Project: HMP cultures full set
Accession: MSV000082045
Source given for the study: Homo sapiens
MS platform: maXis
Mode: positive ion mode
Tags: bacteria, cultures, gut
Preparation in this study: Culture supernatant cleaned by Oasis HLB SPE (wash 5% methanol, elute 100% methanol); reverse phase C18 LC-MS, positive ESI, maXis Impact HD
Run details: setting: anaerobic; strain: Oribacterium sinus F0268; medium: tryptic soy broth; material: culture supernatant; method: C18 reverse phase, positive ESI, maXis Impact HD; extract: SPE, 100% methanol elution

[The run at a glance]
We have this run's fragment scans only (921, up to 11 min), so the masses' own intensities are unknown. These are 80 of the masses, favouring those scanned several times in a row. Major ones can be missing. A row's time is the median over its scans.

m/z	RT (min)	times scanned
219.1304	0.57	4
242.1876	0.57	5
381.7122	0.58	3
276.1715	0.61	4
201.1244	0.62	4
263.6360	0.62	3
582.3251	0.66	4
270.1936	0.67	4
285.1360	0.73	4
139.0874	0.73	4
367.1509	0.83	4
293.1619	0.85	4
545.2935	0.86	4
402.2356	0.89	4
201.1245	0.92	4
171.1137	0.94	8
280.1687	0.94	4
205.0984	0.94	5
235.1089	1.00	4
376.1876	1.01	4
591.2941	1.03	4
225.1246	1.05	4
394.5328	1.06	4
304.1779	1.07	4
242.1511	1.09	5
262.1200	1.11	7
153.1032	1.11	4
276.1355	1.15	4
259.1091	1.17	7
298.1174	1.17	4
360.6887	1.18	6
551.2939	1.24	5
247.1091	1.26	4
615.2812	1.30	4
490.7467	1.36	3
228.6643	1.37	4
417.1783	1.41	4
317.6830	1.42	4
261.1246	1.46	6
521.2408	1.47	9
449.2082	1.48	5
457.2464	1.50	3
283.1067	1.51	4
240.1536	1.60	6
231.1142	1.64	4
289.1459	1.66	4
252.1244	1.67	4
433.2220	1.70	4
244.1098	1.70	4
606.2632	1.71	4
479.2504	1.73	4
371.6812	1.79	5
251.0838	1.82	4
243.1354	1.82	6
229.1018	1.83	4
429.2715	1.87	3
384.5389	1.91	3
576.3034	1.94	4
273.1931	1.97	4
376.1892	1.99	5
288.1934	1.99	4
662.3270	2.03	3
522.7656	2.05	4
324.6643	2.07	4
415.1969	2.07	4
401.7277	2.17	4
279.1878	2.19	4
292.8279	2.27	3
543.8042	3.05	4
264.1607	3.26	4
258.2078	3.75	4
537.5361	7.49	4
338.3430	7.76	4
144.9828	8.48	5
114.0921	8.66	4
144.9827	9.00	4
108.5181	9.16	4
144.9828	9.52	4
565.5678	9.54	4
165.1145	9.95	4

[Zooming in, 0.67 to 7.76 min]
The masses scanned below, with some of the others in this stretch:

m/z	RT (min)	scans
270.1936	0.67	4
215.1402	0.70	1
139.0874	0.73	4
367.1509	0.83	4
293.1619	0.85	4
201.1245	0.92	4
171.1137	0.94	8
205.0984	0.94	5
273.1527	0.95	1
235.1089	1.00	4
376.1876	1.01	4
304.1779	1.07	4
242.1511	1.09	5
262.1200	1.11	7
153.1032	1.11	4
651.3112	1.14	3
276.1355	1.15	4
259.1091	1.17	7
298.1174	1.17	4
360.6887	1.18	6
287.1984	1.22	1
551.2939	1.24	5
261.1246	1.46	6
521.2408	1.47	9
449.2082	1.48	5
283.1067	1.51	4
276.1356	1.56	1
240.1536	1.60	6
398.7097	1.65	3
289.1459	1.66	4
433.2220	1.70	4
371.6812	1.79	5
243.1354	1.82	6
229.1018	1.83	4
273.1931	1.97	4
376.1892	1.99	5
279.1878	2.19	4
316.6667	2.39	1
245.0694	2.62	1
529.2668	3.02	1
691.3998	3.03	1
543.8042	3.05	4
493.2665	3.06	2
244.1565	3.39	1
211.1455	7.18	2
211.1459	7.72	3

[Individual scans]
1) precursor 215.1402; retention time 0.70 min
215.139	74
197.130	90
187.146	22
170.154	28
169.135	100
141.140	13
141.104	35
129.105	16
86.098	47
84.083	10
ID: Likely formula C10H18N2O3 ([M+H]+, ion C10H19N2O3+).
Peak assignments:
- 215.139 C10H19N2O3+ (precursor)
- 197.130 C10H17N2O2+
- 187.146 C9H19N2O2+
- 169.135 C9H17N2O+
- 141.140 C8H17N2+
- 141.104 C7H13N2O+
- 86.098 C5H12N+
Ranked candidates for C10H18N2O3 [M+H]+:
- CC(C)CC1NC(=O)C(C(C)O)NC1=O 14%
- 3-butan-2-yl-6-(1-hydroxyethyl)piperazine-2,5-dione, CCC(C)C1NC(=O)C(C(C)O)NC1=O (in silico) 4%
- none of these 82%

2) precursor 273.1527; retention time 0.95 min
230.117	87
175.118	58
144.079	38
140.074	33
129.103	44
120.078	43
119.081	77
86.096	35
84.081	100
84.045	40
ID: By mass alone: 129.103 C6H13N2O+, 119.081 C4H11N2O2+, 86.096 C5H12N+, 84.081 C5H10N+. Possible markers: 86.096 (leucine or isoleucine immonium), 84.081 (lysine or pipecolate immonium).

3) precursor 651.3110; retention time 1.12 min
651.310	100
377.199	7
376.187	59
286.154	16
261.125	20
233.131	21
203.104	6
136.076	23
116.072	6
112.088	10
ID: By mass alone: 116.072 C5H10NO2+.

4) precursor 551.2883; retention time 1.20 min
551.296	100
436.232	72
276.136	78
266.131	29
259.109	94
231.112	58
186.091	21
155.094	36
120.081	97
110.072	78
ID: No annotation.

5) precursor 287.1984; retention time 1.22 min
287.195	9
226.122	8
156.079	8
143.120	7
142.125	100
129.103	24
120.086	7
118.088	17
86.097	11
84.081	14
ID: Ion formula probably C14H27N2O4+. This scan alone may not settle the call. Some main peaks are unassigned, so the spectrum may be mixed.

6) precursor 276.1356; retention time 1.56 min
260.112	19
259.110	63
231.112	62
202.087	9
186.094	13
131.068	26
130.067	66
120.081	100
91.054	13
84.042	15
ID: Likely Cyclo(S-Phe-S-Gln), NC(=O)CCC1NC(=O)C(Cc2ccccc2)NC1=O or a close isomer (C14H17N3O3, [M+H]+). Likely class: Carboxylic acids and derivatives.
Peak assignments:
- 259.110 C14H15N2O3+
- 231.112 C13H15N2O2+
- 202.087 C12H12NO2+
- 130.067 C9H8N+
- 91.054 C7H7+

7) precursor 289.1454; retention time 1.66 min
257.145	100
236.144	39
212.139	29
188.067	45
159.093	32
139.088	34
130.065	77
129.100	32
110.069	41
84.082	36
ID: By mass alone: 139.088 C7H11N2O+, 84.082 C5H10N+. Possible markers: 84.082 (lysine or pipecolate immonium).

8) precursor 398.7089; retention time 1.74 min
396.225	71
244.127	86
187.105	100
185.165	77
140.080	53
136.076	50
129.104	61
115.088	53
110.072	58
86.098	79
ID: By mass alone: 129.104 C6H13N2O+.

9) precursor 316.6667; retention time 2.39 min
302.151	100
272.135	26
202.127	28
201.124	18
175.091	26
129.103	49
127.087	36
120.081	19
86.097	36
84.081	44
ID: By mass alone: 86.097 C5H12N+, 84.081 C5H10N+. Possible markers: 86.097 (leucine or isoleucine immonium), 84.081 (lysine or pipecolate immonium).

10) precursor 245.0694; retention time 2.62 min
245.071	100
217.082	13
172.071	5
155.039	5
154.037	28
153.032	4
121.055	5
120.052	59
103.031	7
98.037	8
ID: Tentative formulas, best first: C8H13N4O3S+ 0.09.

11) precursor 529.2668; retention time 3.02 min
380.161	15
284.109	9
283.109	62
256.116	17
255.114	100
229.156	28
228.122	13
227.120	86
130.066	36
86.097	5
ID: Ion formula probably C27H37N4O7+. This ion alone may not settle the call.
Peak assignments:
- 380.161 C21H22N3O4+
- 283.109 C16H15N2O3+
- 255.114 C15H15N2O2+
- 229.156 C11H21N2O3+
- 227.120 C14H15N2O+
- 130.066 C9H8N+
- 86.097 C5H12N+

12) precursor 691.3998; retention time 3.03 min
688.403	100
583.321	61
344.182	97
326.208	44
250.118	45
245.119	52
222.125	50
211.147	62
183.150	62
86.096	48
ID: By mass alone: 86.096 C5H12N+. Possible markers: 86.096 (leucine or isoleucine immonium).

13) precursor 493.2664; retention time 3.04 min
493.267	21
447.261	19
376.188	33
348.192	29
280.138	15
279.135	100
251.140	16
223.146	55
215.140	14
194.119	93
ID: Likely formula C24H36N4O7 ([M+H]+, ion C24H37N4O7+).
Peak assignments:
- 493.267 C24H37N4O7+ (precursor)
- 447.261 C23H35N4O5+
- 376.188 C19H26N3O5+
- 348.192 C18H26N3O4+
- 279.135 C14H19N2O4+
- 251.140 C13H19N2O3+
- 223.146 C12H19N2O2+
- 215.140 C10H19N2O3+
- 194.119 C11H16NO2+

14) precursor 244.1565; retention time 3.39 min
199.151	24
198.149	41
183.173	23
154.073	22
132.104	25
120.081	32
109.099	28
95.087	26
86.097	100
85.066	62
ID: By mass alone: 95.087 C7H11+, 86.097 C5H12N+. Possible markers: 86.097 (leucine or isoleucine immonium).

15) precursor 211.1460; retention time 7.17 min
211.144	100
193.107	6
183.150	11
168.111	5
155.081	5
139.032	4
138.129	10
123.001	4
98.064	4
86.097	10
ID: By mass alone: 138.129 C9H16N+, 86.097 C5H12N+. Possible markers: 86.097 (leucine or isoleucine immonium).

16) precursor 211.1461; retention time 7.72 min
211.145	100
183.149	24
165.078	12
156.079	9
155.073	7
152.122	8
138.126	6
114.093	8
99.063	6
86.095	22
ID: No annotation.

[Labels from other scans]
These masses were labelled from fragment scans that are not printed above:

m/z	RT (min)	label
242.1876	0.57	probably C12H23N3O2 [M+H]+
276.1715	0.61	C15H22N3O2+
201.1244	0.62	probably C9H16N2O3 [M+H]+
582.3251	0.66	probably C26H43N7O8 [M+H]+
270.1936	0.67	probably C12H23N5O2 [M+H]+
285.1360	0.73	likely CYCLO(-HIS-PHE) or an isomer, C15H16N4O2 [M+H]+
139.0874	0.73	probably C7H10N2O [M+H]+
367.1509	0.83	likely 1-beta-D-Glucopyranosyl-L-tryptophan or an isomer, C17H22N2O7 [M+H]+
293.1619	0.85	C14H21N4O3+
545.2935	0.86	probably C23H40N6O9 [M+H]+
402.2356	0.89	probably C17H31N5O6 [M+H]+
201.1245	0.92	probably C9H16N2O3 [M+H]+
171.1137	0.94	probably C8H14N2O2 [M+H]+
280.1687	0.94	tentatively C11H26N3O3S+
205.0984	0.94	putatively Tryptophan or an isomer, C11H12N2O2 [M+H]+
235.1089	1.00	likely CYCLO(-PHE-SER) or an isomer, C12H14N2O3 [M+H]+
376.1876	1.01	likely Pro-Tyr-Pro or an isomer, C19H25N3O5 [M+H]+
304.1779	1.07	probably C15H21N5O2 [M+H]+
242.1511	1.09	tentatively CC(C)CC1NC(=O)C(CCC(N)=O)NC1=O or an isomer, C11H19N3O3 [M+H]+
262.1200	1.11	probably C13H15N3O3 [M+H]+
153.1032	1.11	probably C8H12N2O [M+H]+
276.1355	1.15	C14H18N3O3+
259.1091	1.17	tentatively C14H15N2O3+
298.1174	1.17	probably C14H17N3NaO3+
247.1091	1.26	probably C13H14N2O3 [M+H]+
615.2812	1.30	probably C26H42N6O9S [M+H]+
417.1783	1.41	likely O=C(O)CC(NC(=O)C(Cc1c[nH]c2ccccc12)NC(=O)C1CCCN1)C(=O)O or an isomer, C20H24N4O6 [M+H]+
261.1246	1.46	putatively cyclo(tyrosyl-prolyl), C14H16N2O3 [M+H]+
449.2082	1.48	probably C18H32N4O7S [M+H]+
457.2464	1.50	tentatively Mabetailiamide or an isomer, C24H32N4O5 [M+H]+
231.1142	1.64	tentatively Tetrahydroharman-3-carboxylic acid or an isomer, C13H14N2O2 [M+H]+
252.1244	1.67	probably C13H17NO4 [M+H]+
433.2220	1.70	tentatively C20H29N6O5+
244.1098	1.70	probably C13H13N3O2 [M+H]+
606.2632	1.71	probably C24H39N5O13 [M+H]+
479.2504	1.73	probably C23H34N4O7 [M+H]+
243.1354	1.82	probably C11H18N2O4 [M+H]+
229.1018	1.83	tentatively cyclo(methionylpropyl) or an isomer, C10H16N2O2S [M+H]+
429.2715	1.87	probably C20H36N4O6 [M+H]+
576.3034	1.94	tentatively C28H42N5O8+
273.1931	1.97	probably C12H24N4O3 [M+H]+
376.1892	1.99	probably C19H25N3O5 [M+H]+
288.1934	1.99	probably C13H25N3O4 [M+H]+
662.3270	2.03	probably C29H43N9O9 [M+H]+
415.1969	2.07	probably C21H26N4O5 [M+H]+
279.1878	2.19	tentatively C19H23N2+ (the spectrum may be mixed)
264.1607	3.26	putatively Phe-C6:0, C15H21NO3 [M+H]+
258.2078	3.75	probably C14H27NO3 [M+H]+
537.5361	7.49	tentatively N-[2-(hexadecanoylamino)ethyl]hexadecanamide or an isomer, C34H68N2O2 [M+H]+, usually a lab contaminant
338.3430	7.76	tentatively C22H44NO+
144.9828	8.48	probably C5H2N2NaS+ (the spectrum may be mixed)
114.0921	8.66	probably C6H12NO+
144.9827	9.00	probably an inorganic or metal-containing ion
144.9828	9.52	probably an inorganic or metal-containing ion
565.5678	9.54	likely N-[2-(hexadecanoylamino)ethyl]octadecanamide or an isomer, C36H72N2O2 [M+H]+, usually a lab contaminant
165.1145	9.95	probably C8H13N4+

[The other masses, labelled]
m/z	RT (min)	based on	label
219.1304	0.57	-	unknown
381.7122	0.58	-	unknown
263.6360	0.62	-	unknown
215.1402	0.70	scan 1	probably C10H18N2O3 [M+H]+
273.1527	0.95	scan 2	unknown
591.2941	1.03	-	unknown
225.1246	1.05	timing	probably [M+H-NH3]+ of the molecule that gives 242.1511 (tentatively CC(C)CC1NC(=O)C(CCC(N)=O)NC1=O or an isomer)
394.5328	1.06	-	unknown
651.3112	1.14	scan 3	unknown
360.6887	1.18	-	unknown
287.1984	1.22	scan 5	tentatively C14H27N2O4+ (the spectrum may be mixed)
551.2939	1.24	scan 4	unknown
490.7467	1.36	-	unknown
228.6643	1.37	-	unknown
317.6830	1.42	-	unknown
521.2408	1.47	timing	probably [2M+H]+ of the molecule that gives 261.1246 (putatively cyclo(tyrosyl-prolyl))
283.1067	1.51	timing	probably [M+Na]+ of the molecule that gives 261.1246 (putatively cyclo(tyrosyl-prolyl))
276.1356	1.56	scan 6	likely Cyclo(S-Phe-S-Gln) or an isomer, C14H17N3O3 [M+H]+
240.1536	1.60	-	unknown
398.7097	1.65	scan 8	unknown
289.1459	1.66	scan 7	unknown
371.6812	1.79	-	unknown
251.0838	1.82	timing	probably [M+Na]+ of the molecule that gives 229.1018 (tentatively cyclo(methionylpropyl) or an isomer)
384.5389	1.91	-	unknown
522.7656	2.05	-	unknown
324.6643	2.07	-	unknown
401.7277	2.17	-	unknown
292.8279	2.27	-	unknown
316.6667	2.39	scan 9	unknown
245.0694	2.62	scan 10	unknown
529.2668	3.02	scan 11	tentatively C27H37N4O7+
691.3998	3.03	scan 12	unknown
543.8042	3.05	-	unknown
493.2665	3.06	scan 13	probably C24H36N4O7 [M+H]+
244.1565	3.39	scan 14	unknown
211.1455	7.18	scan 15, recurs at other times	unknown (perhaps background, or a peak's tail)
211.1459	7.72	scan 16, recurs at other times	unknown (perhaps background, or a peak's tail)
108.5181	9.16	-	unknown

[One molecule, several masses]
- At 1.09 min, 2 masses probably come from one molecule, tentatively CC(C)CC1NC(=O)C(CCC(N)=O)NC1=O or an isomer (C11H19N3O3): 242.1511 [M+H]+ and 225.1246 [M+H-NH3]+.
- At 1.46 min, 3 masses probably come from one molecule, putatively cyclo(tyrosyl-prolyl) (C14H16N2O3): 261.1246 [M+H]+, 283.1067 [M+Na]+ and 521.2408 [2M+H]+.
- At 1.83 min, 2 masses probably come from one molecule, tentatively cyclo(methionylpropyl) or an isomer (C10H16N2O2S): 229.1018 [M+H]+ and 251.0838 [M+Na]+.